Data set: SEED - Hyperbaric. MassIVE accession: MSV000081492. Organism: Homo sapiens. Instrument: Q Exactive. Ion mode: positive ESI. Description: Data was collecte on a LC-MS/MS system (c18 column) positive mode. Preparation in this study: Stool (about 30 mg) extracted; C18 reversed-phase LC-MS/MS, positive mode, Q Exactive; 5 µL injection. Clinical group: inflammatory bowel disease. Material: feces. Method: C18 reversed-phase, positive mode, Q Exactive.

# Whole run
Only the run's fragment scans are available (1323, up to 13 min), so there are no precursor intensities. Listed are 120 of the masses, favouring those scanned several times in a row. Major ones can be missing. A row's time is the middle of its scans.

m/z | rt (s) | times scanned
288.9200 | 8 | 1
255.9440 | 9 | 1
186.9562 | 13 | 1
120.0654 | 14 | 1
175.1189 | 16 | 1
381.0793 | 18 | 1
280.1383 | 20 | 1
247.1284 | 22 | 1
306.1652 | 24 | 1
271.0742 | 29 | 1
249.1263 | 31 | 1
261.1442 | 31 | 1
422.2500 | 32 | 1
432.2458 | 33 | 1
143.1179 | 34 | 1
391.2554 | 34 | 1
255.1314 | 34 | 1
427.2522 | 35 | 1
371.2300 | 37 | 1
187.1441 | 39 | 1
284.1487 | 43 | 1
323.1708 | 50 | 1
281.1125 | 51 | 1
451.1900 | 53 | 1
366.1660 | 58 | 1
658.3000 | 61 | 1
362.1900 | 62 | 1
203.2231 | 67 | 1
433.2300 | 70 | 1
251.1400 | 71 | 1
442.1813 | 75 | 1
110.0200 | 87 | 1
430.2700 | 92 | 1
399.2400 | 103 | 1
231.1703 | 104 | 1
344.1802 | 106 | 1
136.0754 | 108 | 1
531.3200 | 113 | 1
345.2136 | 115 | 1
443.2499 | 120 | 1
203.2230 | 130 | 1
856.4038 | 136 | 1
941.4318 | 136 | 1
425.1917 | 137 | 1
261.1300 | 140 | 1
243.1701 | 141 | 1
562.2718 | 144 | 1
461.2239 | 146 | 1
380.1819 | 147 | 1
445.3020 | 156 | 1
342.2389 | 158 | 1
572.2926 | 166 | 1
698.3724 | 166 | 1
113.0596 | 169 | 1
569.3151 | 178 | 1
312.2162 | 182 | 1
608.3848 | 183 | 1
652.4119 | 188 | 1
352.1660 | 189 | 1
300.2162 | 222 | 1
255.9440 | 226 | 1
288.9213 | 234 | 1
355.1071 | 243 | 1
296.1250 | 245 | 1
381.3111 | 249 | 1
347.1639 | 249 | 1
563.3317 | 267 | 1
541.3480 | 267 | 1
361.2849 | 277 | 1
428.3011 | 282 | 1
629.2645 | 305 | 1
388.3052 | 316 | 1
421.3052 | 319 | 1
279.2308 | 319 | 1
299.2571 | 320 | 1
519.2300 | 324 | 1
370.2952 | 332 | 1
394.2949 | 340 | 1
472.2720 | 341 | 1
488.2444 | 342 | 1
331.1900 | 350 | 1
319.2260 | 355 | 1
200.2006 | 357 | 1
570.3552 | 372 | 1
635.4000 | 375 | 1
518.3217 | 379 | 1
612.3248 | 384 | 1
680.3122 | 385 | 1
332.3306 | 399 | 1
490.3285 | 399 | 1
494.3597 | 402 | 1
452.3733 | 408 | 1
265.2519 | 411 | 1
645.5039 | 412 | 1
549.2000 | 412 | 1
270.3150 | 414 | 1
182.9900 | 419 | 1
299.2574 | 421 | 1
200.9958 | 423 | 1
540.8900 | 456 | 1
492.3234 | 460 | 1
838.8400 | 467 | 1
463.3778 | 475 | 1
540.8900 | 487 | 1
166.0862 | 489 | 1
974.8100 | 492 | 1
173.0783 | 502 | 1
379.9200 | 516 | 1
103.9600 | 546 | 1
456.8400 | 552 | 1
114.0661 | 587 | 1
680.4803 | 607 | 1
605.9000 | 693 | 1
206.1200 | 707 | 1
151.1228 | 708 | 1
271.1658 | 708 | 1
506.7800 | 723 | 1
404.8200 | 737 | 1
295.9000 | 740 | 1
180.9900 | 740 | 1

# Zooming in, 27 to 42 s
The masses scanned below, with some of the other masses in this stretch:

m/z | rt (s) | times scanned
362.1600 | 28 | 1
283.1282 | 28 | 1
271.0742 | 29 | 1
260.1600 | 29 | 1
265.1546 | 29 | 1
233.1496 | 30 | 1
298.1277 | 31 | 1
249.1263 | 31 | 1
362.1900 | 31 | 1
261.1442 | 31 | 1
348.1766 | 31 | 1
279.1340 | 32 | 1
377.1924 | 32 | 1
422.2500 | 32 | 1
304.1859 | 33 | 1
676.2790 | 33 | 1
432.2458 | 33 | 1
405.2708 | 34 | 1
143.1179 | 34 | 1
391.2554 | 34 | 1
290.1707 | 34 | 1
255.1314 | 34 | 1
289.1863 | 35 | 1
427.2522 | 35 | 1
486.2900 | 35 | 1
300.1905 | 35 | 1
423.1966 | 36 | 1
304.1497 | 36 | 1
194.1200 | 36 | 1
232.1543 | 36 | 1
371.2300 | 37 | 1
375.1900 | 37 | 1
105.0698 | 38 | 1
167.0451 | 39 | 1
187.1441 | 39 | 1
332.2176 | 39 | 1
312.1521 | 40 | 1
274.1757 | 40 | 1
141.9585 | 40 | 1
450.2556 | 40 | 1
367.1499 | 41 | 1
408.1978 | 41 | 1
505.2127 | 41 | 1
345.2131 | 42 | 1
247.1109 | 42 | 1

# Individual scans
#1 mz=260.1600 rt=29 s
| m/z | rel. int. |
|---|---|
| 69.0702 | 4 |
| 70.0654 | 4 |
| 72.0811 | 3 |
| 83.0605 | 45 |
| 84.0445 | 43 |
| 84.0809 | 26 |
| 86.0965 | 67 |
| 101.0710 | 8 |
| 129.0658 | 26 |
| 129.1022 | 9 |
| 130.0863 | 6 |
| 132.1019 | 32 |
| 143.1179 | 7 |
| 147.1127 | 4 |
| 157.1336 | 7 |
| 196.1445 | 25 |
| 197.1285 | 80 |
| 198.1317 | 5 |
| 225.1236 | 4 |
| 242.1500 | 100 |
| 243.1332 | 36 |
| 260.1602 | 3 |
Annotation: Ion C11H22N3O4+, likely [M+H]+ of C11H21N3O4; structure open. Likely class: Carboxylic acids and derivatives.
Ranked candidates for C11H21N3O4 [M+H]+:
0.10 Gln-Ile, CCC(C)C(NC(=O)C(N)CCC(N)=O)C(=O)O
0.06 Gln-Leu, CC(C)CC(NC(=O)C(N)CCC(N)=O)C(=O)O
0.84 none of these
Peaks:
83.0605 C4H7N2+ loss of C7H15NO4
84.0445 C4H6NO+ loss of C7H16N2O3
84.0809 C5H10N+ loss of C6H12N2O4
86.0965 C5H12N+ loss of C6H10N2O4
101.0710 C4H9N2O+ loss of C7H13NO3
129.0658 C5H9N2O2+ loss of C6H13NO2
129.1022 C6H13N2O+ loss of C5H9NO3
130.0863 C6H12NO2+ loss of C5H10N2O2
132.1019 C6H14NO2+ loss of C5H8N2O2
143.1179 C7H15N2O+ loss of C4H7NO3
157.1336 C8H17N2O+ loss of C3H5NO3
196.1445 C10H18N3O+ loss of CH2O2 + H2O
197.1285 C10H17N2O2+ loss of CH5NO2
242.1500 C11H20N3O3+ loss of H2O
243.1332 C11H19N2O4+ loss of NH3
260.1602 C11H22N3O4+ precursor

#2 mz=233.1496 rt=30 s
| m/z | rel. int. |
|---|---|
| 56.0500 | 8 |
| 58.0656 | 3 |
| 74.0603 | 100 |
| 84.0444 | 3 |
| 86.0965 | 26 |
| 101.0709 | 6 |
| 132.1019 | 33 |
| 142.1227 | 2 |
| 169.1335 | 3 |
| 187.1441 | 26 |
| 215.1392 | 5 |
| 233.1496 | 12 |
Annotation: Ion formula C10H21N2O4+; adduct and structure open.
Peaks:
56.0500 C3H6N+ loss of C7H15NO4
74.0603 C3H8NO+ loss of C7H13NO3
86.0965 C5H12N+ loss of C5H9NO4
101.0709 C4H9N2O+ loss of C6H12O3
132.1019 C6H14NO2+ loss of C4H7NO2
187.1441 C9H19N2O2+ loss of CH2O2
215.1392 C10H19N2O3+ loss of H2O
233.1496 C10H21N2O4+ precursor

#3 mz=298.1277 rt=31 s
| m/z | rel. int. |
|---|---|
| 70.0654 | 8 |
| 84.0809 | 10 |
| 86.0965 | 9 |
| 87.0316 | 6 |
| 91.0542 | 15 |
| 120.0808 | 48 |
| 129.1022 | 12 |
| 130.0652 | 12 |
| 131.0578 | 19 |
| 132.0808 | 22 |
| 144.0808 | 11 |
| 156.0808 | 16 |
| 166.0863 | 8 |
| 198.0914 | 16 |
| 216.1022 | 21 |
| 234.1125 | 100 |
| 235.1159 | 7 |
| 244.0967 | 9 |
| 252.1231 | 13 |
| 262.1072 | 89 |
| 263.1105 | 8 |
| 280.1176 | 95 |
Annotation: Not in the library, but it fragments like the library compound (O=CC(NC(Cc1ccccc1)C(=O)O)C(O)C(O)C(O)CO) offset by -30.0106 = -CH2O. So [M+H]+ of C14H19NO6. The link is tentative.
Peaks:
91.0542 C7H7+
120.0808 C8H10N+ loss of C6H10O6
130.0652 C9H8N+ loss of C5H12O6
132.0808 C9H10N+ loss of C5H10O6
144.0808 C10H10N+ loss of C4H10O6
156.0808 C11H10N+
166.0863 C9H12NO2+ loss of C5H8O4
198.0914 C13H12NO+
216.1022 C13H14NO2+
234.1125 C13H16NO3+ loss of CH2O2 + H2O
244.0967 C14H14NO3+ loss of 3 H2O
252.1231 C13H18NO4+ loss of CH2O2
262.1072 C14H16NO4+ loss of 2 H2O
280.1176 C14H18NO5+ loss of H2O

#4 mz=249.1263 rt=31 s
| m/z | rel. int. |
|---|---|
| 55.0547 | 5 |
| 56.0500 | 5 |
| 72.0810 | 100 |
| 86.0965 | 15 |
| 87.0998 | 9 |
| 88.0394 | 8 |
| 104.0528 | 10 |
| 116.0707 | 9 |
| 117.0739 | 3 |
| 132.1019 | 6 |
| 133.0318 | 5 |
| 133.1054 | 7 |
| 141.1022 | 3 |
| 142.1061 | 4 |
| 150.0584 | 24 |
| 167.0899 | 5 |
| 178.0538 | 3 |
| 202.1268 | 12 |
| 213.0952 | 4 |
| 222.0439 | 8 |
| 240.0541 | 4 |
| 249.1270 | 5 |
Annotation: C10H20N2O3S, [M+H]+: CSCCC(NC(=O)C(N)C(C)C)C(=O)O or an isomer (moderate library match).
Peaks:
55.0547 C4H7+ loss of C6H14N2O3S
56.0500 C3H6N+ loss of C7H15NO3S
72.0810 C4H10N+ loss of C6H11NO3S
86.0965 C5H12N+ loss of C5H9NO3S
104.0528 C4H10NS+ loss of C6H11NO3
133.0318 C5H9O2S+ loss of C5H12N2O
150.0584 C5H12NO2S+ loss of C5H9NO
249.1270 C10H21N2O3S+ precursor

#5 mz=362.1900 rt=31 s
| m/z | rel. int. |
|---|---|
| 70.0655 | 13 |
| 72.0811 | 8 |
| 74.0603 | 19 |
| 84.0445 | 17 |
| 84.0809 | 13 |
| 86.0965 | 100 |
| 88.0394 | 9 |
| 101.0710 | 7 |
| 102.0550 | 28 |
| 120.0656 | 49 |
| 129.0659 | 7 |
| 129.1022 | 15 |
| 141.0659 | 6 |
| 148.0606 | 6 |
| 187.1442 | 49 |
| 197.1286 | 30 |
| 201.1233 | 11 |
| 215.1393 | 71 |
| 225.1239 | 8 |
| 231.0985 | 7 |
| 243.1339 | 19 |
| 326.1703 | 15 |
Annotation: Ion C15H28N3O7+, likely [M+H]+ of C15H27N3O7; structure open. Likely class: Polypeptides.
Ranked candidates for C15H27N3O7 [M+H]+:
0.09 Leu-Glu-Thr, CC(C)CC(N)C(=O)NC(CCC(=O)O)C(=O)NC(C(=O)O)C(C)O
0.05 Ile-Glu-Thr, CCC(C)C(N)C(=O)NC(CCC(=O)O)C(=O)NC(C(=O)O)C(C)O
0.04 Leu-Thr-Glu, CC(C)CC(N)C(=O)NC(C(=O)NC(CCC(=O)O)C(=O)O)C(C)O
0.82 none of these
Peaks:
70.0655 C4H8N+
72.0811 C4H10N+
74.0603 C3H8NO+
84.0445 C4H6NO+
84.0809 C5H10N+
86.0965 C5H12N+
88.0394 C3H6NO2+
101.0710 C4H9N2O+
102.0550 C4H8NO2+
120.0656 C4H10NO3+
129.0659 C5H9N2O2+
129.1022 C6H13N2O+
141.0659 C6H9N2O2+
148.0606 C5H10NO4+
187.1442 C9H19N2O2+ loss of C6H9NO5
197.1286 C10H17N2O2+ loss of C5H11NO5
201.1233 C9H17N2O3+ loss of C6H11NO4
215.1393 C10H19N2O3+ loss of C5H9NO4
225.1239 C11H17N2O3+ loss of C4H11NO4
231.0985 C9H15N2O5+ loss of C6H13NO2
243.1339 C11H19N2O4+ loss of C4H9NO3
326.1703 C15H24N3O5+ loss of 2 H2O

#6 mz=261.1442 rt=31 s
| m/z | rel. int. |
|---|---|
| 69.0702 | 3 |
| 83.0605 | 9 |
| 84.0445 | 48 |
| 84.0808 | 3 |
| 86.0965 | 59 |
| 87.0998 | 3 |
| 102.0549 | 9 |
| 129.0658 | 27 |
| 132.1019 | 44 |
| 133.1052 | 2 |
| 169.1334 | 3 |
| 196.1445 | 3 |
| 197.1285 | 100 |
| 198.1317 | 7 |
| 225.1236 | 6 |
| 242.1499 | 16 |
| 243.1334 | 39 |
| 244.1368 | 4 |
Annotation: Ion formula C11H21N2O5+; adduct and structure open. Likely class: Carboxylic acids and derivatives.
Peaks:
83.0605 C4H7N2+ loss of C7H14O5
84.0445 C4H6NO+ loss of C7H15NO4
86.0965 C5H12N+ loss of C6H9NO5
102.0549 C4H8NO2+ loss of C7H13NO3
129.0658 C5H9N2O2+ loss of C6H12O3
132.1019 C6H14NO2+ loss of C5H7NO3
197.1285 C10H17N2O2+ loss of CH2O2 + H2O
225.1236 C11H17N2O3+ loss of 2 H2O
243.1334 C11H19N2O4+ loss of H2O

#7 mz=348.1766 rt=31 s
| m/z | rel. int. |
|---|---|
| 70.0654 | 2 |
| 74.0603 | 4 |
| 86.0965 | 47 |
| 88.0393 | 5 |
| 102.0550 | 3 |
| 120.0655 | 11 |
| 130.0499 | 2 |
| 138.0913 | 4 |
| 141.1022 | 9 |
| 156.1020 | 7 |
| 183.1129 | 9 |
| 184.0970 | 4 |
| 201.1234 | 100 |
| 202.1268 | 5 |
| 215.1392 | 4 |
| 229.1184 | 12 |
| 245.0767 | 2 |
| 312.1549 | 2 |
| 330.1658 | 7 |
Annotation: Ion C14H26N3O7+, likely [M+H]+ of C14H25N3O7; structure open.
Ranked candidates for C14H25N3O7 [M+H]+:
0.20 Asp-Leu-Thr, CC(C)CC(NC(=O)C(N)CC(=O)O)C(=O)NC(C(=O)O)C(C)O
0.13 Asp-Ile-Thr, CCC(C)C(NC(=O)C(N)CC(=O)O)C(=O)NC(C(=O)O)C(C)O
0.67 none of these
Peaks:
74.0603 C3H8NO+
86.0965 C5H12N+
88.0393 C3H6NO2+
120.0655 C4H10NO3+
141.1022 C7H13N2O+
156.1020 C8H14NO2+ loss of C6H12N2O5
183.1129 C9H15N2O2+ loss of C5H11NO5
201.1234 C9H17N2O3+ loss of C5H9NO4
229.1184 C10H17N2O4+ loss of C4H9NO3
330.1658 C14H24N3O6+ loss of H2O

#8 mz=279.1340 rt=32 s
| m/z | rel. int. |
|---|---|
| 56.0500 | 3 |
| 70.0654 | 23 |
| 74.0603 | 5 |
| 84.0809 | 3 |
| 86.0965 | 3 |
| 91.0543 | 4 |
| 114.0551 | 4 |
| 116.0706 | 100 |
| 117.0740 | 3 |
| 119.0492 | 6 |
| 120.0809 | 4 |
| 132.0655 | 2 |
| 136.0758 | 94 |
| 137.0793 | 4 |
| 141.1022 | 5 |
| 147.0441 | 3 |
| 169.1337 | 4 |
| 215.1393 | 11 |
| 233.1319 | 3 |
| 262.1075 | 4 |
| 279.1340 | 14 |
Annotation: Putatively tyrosyl-proline (C14H18N2O4, [M+H]+): NC(Cc1ccc(O)cc1)C(=O)N1CCCC1C(=O)O.
Peaks:
70.0654 C4H8N+ pyrrolinium (proline/pyrrolidine immonium)
84.0809 C5H10N+ loss of C9H9NO4
86.0965 C5H12N+ loss of C9H7NO4
91.0543 C7H7+ benzyl/tropylium
114.0551 C5H8NO2+ from *N1CCCC1C(=O)O
116.0706 C5H10NO2+ from *N1CCCC1C(=O)O
119.0492 C8H7O+ loss of C6H12N2O3
120.0809 C8H10N+ phenylalanine immonium
136.0758 C8H10NO+ tyrosine immonium
147.0441 C9H7O2+ loss of C5H12N2O2
262.1075 C14H16NO4+ loss of NH3
279.1340 C14H19N2O4+ precursor

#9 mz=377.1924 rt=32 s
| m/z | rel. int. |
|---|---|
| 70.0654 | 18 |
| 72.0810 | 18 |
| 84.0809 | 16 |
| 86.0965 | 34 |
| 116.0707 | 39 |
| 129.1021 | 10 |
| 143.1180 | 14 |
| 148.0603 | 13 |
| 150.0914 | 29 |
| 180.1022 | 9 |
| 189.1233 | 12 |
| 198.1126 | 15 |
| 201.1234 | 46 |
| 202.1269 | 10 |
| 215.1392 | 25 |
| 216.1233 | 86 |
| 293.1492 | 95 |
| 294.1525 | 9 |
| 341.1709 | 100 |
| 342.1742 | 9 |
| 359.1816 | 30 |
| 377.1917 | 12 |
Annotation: Ion C16H29N2O8+, likely [M+H]+ of C16H28N2O8; structure open. Likely class: Carboxylic acids and derivatives.
Peaks:
70.0654 C4H8N+
72.0810 C4H10N+
84.0809 C5H10N+
86.0965 C5H12N+
116.0707 C5H10NO2+
129.1021 C6H13N2O+
143.1180 C7H15N2O+
148.0603 C5H10NO4+
150.0914 C9H12NO+
180.1022 C10H14NO2+ loss of C6H15NO6
189.1233 C8H17N2O3+ loss of C8H12O5
198.1126 C10H16NO3+ loss of C6H13NO5
201.1234 C9H17N2O3+ loss of C7H12O5
215.1392 C10H19N2O3+ loss of C6H10O5
216.1233 C10H18NO4+ loss of C6H11NO4
293.1492 C15H21N2O4+
341.1709 C16H25N2O6+ loss of 2 H2O
359.1816 C16H27N2O7+ loss of H2O
377.1917 C16H29N2O8+ precursor

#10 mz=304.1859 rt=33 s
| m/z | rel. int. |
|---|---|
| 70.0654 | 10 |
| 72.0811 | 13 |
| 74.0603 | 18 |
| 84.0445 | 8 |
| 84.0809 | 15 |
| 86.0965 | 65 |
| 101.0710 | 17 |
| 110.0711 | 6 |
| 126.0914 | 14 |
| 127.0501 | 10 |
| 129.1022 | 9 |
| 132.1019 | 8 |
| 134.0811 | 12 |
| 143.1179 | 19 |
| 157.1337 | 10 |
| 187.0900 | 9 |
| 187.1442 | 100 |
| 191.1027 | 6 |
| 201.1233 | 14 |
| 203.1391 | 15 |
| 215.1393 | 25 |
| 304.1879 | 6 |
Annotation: Ion C13H26N3O5+, likely [M+H]+ of C13H25N3O5; structure open.
Peaks:
70.0654 C4H8N+
72.0811 C4H10N+
74.0603 C3H8NO+
84.0445 C4H6NO+
84.0809 C5H10N+
86.0965 C5H12N+
101.0710 C4H9N2O+
110.0711 C5H8N3+ loss of C8H18O5
126.0914 C7H12NO+ loss of C6H14N2O4
127.0501 C5H7N2O2+ loss of C8H19NO3
129.1022 C6H13N2O+ loss of C7H13NO4
132.1019 C6H14NO2+ loss of C7H12N2O3
134.0811 C5H12NO3+ loss of C8H14N2O2
143.1179 C7H15N2O+ loss of C6H11NO4
157.1337 C8H17N2O+ loss of C5H9NO4
187.1442 C9H19N2O2+ loss of C4H7NO3
191.1027 C7H15N2O4+ loss of C6H11NO
201.1233 C9H17N2O3+ loss of C4H9NO2
203.1391 C9H19N2O3+ loss of C4H7NO2
215.1393 C10H19N2O3+ loss of C3H7NO2
304.1879 C13H26N3O5+ precursor

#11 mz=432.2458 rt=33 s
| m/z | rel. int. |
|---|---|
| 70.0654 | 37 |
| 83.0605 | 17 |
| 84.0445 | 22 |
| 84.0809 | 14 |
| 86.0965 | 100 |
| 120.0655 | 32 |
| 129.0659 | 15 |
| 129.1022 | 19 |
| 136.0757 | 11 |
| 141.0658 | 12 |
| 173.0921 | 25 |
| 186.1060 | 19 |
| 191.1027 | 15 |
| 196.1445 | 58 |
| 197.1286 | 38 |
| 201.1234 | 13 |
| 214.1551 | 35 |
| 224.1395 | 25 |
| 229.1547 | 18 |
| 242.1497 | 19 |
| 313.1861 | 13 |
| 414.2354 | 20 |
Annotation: Ion C18H34N5O7+, likely [M+H]+ of C18H33N5O7; structure open.
Ranked candidates for C18H33N5O7 [M+H]+:
0.13 CC(C)CC(NC(=O)C(N)CCC(N)=O)C(=O)NC(C)C(=O)NC(C(=O)O)C(C)O (in silico)
0.04 CCC(C)C(NC(=O)C(N)CCC(N)=O)C(=O)NC(C)C(=O)NC(C(=O)O)C(C)O (in silico)
0.83 none of these
Peaks:
70.0654 C4H8N+
83.0605 C4H7N2+
84.0445 C4H6NO+
84.0809 C5H10N+
86.0965 C5H12N+
120.0655 C4H10NO3+
129.0659 C5H9N2O2+
129.1022 C6H13N2O+
136.0757 C8H10NO+
141.0658 C6H9N2O2+
173.0921 C7H13N2O3+
191.1027 C7H15N2O4+
196.1445 C10H18N3O+
197.1286 C10H17N2O2+
201.1234 C9H17N2O3+
214.1551 C10H20N3O2+
224.1395 C11H18N3O2+
229.1547 C11H21N2O3+
242.1497 C11H20N3O3+ loss of C7H14N2O4
313.1861 C14H25N4O4+ loss of C4H9NO3
414.2354 C18H32N5O6+ loss of H2O

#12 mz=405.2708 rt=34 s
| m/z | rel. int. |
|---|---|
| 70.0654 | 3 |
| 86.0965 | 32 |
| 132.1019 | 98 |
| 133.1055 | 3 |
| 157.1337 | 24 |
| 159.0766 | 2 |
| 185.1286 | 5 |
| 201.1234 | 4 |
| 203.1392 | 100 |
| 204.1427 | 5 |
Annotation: Ion formula C18H37N4O6+; adduct and structure open.
Peaks:
86.0965 C5H12N+
132.1019 C6H14NO2+
157.1337 C8H17N2O+
185.1286 C9H17N2O2+
201.1234 C9H17N2O3+
203.1392 C9H19N2O3+

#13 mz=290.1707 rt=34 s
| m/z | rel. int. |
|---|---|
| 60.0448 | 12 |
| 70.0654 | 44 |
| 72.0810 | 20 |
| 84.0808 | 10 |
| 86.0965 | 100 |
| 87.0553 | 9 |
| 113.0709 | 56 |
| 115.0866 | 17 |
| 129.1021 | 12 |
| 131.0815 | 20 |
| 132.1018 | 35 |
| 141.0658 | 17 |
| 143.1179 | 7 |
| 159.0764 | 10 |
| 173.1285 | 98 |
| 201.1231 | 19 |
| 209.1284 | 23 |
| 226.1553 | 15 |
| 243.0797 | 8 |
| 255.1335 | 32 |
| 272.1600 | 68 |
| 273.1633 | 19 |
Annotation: Ion C12H24N3O5+, likely [M+H]+ of C12H23N3O5; structure open.
Ranked candidates for C12H23N3O5 [M+H]+:
0.10 Ser-Ala-Ile, CCC(C)C(NC(=O)C(C)NC(=O)C(N)CO)C(=O)O
0.06 Ala-Ser-Ile, CCC(C)C(NC(=O)C(CO)NC(=O)C(C)N)C(=O)O
0.84 none of these
Peaks:
60.0448 C2H6NO+
70.0654 C4H8N+
72.0810 C4H10N+
84.0808 C5H10N+
86.0965 C5H12N+
87.0553 C3H7N2O+
113.0709 C5H9N2O+ loss of C7H15NO4
115.0866 C5H11N2O+ loss of C7H13NO4
129.1021 C6H13N2O+ loss of C6H11NO4
131.0815 C5H11N2O2+ loss of C7H13NO3
132.1018 C6H14NO2+ loss of C6H10N2O3
141.0658 C6H9N2O2+ loss of C6H15NO3
143.1179 C7H15N2O+ loss of C5H9NO4
159.0764 C6H11N2O3+ loss of C6H13NO2
173.1285 C8H17N2O2+ loss of C4H7NO3
201.1231 C9H17N2O3+ loss of C3H7NO2
209.1284 C11H17N2O2+
226.1553 C11H20N3O2+ loss of CH2O2 + H2O
255.1335 C12H19N2O4+ loss of H2O + NH3
272.1600 C12H22N3O4+ loss of H2O

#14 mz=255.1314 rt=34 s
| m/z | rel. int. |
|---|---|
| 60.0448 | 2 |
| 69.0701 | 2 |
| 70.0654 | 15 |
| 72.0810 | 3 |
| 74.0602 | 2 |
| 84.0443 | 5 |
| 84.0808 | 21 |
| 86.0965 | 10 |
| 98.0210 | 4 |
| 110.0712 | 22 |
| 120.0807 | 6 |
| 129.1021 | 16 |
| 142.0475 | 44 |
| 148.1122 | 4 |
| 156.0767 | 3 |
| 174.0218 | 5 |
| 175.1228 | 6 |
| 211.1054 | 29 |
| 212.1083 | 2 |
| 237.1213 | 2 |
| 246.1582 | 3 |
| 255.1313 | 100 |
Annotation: Ion C10H20N2NaO4+, likely [M+Na]+ of C10H20N2O4; structure open. Likely class: Carboxylic acids and derivatives.
Ranked candidates for C10H20N2O4 [M+Na]+:
0.20 Thr-Ile, CCC(C)C(NC(=O)C(N)C(C)O)C(=O)O
0.10 Threonylleucine, CC(C)CC(NC(=O)C(N)C(C)O)C(=O)O
0.04 Ile-Thr, CCC(C)C(N)C(=O)NC(C(=O)O)C(C)O
0.66 none of these
Peaks:
60.0448 C2H6NO+ loss of C8H14NNaO3
69.0701 C5H9+ loss of C5H11N2NaO4
70.0654 C4H8N+ loss of C6H12NNaO4
72.0810 C4H10N+ loss of C6H10NNaO4
74.0602 C3H8NO+ loss of C7H12NNaO3
84.0443 C4H6NO+ loss of C6H14NNaO3
84.0808 C5H10N+ loss of C5H10NNaO4
86.0965 C5H12N+ loss of C5H8NNaO4
98.0210 C2H5NNaO2+ loss of C8H15NO2
120.0807 C8H10N+
129.1021 C6H13N2O+ loss of C4H7NaO3
142.0475 C4H9NNaO3+ loss of C6H11NO
211.1054 C8H16N2NaO3+ loss of C2H4O
237.1213 C10H18N2NaO3+ loss of H2O
255.1313 C10H20N2NaO4+ precursor

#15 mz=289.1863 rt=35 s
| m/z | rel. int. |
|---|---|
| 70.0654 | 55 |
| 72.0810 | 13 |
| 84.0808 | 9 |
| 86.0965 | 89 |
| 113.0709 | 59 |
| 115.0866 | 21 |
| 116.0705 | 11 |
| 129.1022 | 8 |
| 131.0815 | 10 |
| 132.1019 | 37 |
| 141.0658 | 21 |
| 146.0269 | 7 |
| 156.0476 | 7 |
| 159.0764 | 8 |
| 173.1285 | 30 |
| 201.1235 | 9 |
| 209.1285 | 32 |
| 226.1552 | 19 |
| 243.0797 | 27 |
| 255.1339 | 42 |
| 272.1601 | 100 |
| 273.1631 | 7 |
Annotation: Ion C12H25N4O4+, likely [M+H]+ of C12H24N4O4; structure open. Likely class: Carboxylic acids and derivatives.
Ranked candidates for C12H24N4O4 [M+H]+:
0.08 CCC(C)C(NC(=O)C(N)CCCNC(N)=O)C(=O)O (in silico)
0.05 CC(C)CC(NC(=O)C(N)CCCNC(N)=O)C(=O)O (in silico)
0.87 none of these
Peaks:
70.0654 C4H8N+
72.0810 C4H10N+
84.0808 C5H10N+
86.0965 C5H12N+
113.0709 C5H9N2O+ loss of C7H16N2O3
115.0866 C5H11N2O+ loss of C7H14N2O3
116.0705 C5H10NO2+ loss of C7H15N3O2
129.1022 C6H13N2O+ loss of C6H12N2O3
131.0815 C5H11N2O2+ loss of C7H14N2O2
132.1019 C6H14NO2+ loss of C6H11N3O2
141.0658 C6H9N2O2+ loss of C6H16N2O2
159.0764 C6H11N2O3+ loss of C6H14N2O
173.1285 C8H17N2O2+ loss of C4H8N2O2
201.1235 C9H17N2O3+ loss of C3H8N2O
209.1285 C11H17N2O2+
226.1552 C11H20N3O2+ loss of CH5NO2
272.1601 C12H22N3O4+ loss of NH3

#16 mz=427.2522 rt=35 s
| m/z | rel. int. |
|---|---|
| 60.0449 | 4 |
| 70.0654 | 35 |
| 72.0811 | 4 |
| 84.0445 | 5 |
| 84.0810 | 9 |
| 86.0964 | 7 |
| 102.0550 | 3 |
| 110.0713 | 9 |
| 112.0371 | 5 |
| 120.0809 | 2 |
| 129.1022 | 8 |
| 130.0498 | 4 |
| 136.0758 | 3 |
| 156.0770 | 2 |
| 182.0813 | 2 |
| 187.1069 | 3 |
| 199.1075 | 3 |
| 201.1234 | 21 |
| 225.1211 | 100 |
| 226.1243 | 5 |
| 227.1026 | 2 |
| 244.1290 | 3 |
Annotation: Ion formula C18H36N4NaO6+; adduct and structure open. This ion alone may not settle the call.
Peaks:
60.0449 C2H6NO+
70.0654 C4H8N+
72.0811 C4H10N+
84.0445 C4H6NO+
84.0810 C5H10N+
86.0964 C5H12N+
110.0713 C5H8N3+
112.0371 C3H7NNaO2+
129.1022 C6H13N2O+
201.1234 C9H17N2O3+
225.1211 C9H18N2NaO3+

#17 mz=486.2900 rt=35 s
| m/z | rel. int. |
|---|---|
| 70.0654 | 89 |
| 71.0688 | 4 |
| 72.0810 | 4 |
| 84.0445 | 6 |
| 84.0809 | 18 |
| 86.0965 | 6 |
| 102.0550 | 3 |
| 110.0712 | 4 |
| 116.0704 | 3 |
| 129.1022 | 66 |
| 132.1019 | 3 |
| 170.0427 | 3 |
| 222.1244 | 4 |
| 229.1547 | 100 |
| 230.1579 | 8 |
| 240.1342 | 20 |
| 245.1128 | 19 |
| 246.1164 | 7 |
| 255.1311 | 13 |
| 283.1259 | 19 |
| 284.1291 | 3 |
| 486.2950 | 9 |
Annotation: Ion C22H40N5O7+, likely [M+H]+ of C22H39N5O7; structure open.
Peaks:
70.0654 C4H8N+
84.0445 C4H6NO+
84.0809 C5H10N+
86.0965 C5H12N+
129.1022 C6H13N2O+
222.1244 C11H16N3O2+
229.1547 C11H21N2O3+
240.1342 C11H18N3O3+
245.1128 C10H17N2O5+
283.1259 C8H19N4O7+
486.2950 C22H40N5O7+ precursor

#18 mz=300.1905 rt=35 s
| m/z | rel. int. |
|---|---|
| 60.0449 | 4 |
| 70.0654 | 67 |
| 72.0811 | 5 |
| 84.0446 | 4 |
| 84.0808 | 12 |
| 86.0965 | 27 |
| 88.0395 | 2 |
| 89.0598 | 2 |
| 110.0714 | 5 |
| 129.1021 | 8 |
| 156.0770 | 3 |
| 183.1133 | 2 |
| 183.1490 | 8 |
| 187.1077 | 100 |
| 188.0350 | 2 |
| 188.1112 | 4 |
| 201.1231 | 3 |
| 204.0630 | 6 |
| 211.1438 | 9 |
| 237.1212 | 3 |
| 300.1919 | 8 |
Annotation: Ion C14H26N3O4+, likely [M+H]+ of C14H25N3O4; structure open.
Ranked candidates for C14H25N3O4 [M+H]+:
0.16 Ile-Pro-Ala, CCC(C)C(N)C(=O)N1CCCC1C(=O)NC(C)C(=O)O
0.11 Leu-Pro-Ala, CC(C)CC(N)C(=O)N1CCCC1C(=O)NC(C)C(=O)O
0.73 none of these
Peaks:
60.0449 C2H6NO+
70.0654 C4H8N+
72.0811 C4H10N+
84.0808 C5H10N+
86.0965 C5H12N+
110.0714 C5H8N3+ loss of C9H18O4
129.1021 C6H13N2O+ loss of C8H13NO3
183.1490 C10H19N2O+ loss of C4H7NO3
187.1077 C8H15N2O3+ loss of C6H11NO
211.1438 C11H19N2O2+ loss of C3H7NO2
300.1919 C14H26N3O4+ precursor

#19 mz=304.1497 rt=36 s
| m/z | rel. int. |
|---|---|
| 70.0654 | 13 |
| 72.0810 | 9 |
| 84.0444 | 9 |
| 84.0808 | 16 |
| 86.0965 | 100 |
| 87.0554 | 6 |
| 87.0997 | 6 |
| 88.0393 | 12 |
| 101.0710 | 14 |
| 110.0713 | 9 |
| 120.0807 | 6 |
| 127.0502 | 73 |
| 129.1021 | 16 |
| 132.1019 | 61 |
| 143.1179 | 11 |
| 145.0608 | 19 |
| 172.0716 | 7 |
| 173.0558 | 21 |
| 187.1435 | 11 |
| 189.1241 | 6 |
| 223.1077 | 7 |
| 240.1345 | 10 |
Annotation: Ion C12H22N3O6+, likely [M+H]+ of C12H21N3O6; structure open.
Ranked candidates for C12H21N3O6 [M+H]+:
0.08 Gly-Asp-Ile, CCC(C)C(NC(=O)C(CC(=O)O)NC(=O)CN)C(=O)O
0.06 Gly-Asp-Leu, CC(C)CC(NC(=O)C(CC(=O)O)NC(=O)CN)C(=O)O
0.03 Asp-Gly-Leu, CC(C)CC(NC(=O)CNC(=O)C(N)CC(=O)O)C(=O)O
0.83 none of these
Peaks:
70.0654 C4H8N+
72.0810 C4H10N+
84.0444 C4H6NO+
84.0808 C5H10N+
86.0965 C5H12N+
87.0554 C3H7N2O+
88.0393 C3H6NO2+
101.0710 C4H9N2O+
110.0713 C5H8N3+ loss of C7H14O6
120.0807 C8H10N+ loss of C4H12N2O6
127.0502 C5H7N2O2+ loss of C7H15NO4
129.1021 C6H13N2O+ loss of C6H9NO5
132.1019 C6H14NO2+ loss of C6H8N2O4
143.1179 C7H15N2O+ loss of C5H7NO5
145.0608 C5H9N2O3+ loss of C7H13NO3
172.0716 C6H10N3O3+ loss of C6H12O3
173.0558 C6H9N2O4+ loss of C6H13NO2
187.1435 C9H19N2O2+ loss of C3H3NO4
189.1241 C8H17N2O3+ loss of C4H5NO3
223.1077 C11H15N2O3+
240.1345 C11H18N3O3+ loss of CH2O2 + H2O

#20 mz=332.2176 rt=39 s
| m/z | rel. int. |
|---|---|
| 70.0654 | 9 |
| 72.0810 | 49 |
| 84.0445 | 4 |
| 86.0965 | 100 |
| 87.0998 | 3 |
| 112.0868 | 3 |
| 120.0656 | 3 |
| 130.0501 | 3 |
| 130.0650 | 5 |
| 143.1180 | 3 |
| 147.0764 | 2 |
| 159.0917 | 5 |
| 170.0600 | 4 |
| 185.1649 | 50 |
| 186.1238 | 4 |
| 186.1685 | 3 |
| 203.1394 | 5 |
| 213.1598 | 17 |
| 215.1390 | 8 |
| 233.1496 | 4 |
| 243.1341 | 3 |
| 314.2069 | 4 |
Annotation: Ion C15H30N3O5+, likely [M+H]+ of C15H29N3O5; structure open.
Ranked candidates for C15H29N3O5 [M+H]+:
0.09 Leu-Val-Thr, CC(C)CC(N)C(=O)NC(C(=O)NC(C(=O)O)C(C)O)C(C)C
0.03 Ile-Val-Thr, CCC(C)C(N)C(=O)NC(C(=O)NC(C(=O)O)C(C)O)C(C)C
0.88 none of these
Peaks:
70.0654 C4H8N+
72.0810 C4H10N+
84.0445 C4H6NO+
86.0965 C5H12N+
130.0650 C9H8N+
159.0917 C10H11N2+
185.1649 C10H21N2O+ loss of C5H9NO4
186.1238 C8H16N3O2+ loss of C7H14O3
203.1394 C9H19N2O3+ loss of C6H11NO2
213.1598 C11H21N2O2+ loss of C4H9NO3
215.1390 C10H19N2O3+ loss of C5H11NO2
233.1496 C10H21N2O4+ loss of C5H9NO
314.2069 C15H28N3O4+ loss of H2O

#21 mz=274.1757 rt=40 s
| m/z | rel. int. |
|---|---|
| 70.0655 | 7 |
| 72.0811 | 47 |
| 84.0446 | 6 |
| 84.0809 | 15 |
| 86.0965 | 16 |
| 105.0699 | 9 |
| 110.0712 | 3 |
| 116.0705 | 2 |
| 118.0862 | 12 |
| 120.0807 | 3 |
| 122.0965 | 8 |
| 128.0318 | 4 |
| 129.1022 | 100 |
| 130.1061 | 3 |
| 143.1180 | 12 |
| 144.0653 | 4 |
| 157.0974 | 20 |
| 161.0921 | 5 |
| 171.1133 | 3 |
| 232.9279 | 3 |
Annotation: Ion C12H24N3O4+, likely [M+H]+ of C12H23N3O4; structure open.
Ranked candidates for C12H23N3O4 [M+H]+:
0.24 Gly-Val-Val, CC(C)C(NC(=O)C(NC(=O)CN)C(C)C)C(=O)O
0.76 none of these
Peaks:
70.0655 C4H8N+
72.0811 C4H10N+
84.0446 C4H6NO+ loss of C8H18N2O3
84.0809 C5H10N+ loss of C7H14N2O4
86.0965 C5H12N+ loss of C7H12N2O4
105.0699 C8H9+
118.0862 C5H12NO2+ loss of C7H12N2O2
122.0965 C8H12N+ loss of C4H12N2O4
129.1022 C6H13N2O+ loss of C6H11NO3
143.1180 C7H15N2O+ loss of C5H9NO3
157.0974 C7H13N2O2+ loss of C5H11NO2
161.0921 C6H13N2O3+ loss of C6H11NO

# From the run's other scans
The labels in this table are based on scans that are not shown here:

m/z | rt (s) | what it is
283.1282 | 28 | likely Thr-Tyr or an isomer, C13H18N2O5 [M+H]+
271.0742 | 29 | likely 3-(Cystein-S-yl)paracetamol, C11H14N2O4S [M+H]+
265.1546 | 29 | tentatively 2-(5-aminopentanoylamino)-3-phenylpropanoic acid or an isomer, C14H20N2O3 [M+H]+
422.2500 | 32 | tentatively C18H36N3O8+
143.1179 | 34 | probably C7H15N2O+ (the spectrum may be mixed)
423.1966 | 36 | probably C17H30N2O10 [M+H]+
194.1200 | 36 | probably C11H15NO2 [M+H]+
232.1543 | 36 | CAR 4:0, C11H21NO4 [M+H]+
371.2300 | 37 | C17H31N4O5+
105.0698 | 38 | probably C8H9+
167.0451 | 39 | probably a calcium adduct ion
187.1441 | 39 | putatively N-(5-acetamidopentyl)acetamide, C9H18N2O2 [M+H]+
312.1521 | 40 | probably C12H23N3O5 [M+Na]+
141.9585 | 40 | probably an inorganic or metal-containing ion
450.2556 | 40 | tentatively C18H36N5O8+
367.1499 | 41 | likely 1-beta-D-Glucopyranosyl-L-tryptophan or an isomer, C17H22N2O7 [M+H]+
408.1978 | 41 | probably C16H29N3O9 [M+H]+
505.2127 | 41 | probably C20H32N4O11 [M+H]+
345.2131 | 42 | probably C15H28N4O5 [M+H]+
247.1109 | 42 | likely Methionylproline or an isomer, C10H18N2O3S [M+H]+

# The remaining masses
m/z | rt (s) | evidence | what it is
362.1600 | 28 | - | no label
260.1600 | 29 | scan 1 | probably C11H21N3O4 [M+H]+
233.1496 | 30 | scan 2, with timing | probably [M+H]+ of the molecule that gives 255.1314 (C10H20N2O4)
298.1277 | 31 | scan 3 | probably C14H19NO6 [M+H]+
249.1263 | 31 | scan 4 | tentatively CSCCC(NC(=O)C(N)C(C)C)C(=O)O or an isomer, C10H20N2O3S [M+H]+
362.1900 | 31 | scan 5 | probably C15H27N3O7 [M+H]+
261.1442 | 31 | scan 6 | C11H21N2O5+
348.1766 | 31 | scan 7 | probably C14H25N3O7 [M+H]+
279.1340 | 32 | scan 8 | putatively tyrosyl-proline, C14H18N2O4 [M+H]+
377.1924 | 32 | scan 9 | probably C16H28N2O8 [M+H]+
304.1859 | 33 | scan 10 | probably C13H25N3O5 [M+H]+
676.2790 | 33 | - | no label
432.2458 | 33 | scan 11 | probably C18H33N5O7 [M+H]+
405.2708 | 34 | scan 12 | C18H37N4O6+
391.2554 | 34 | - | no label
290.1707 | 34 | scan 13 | probably C12H23N3O5 [M+H]+
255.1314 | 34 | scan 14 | probably C10H20N2O4 [M+Na]+
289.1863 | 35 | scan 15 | probably C12H24N4O4 [M+H]+
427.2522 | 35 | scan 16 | probably C18H36N4NaO6+
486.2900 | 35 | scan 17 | probably C22H39N5O7 [M+H]+
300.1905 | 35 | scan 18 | probably C14H25N3O4 [M+H]+
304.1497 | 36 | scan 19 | probably C12H21N3O6 [M+H]+
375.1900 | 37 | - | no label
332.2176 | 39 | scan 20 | probably C15H29N3O5 [M+H]+
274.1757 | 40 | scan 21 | probably C12H23N3O4 [M+H]+

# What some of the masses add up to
- At 34 s, 2 masses probably come from one molecule, C10H20N2O4: 255.1314 [M+Na]+ and 233.1496 [M+H]+.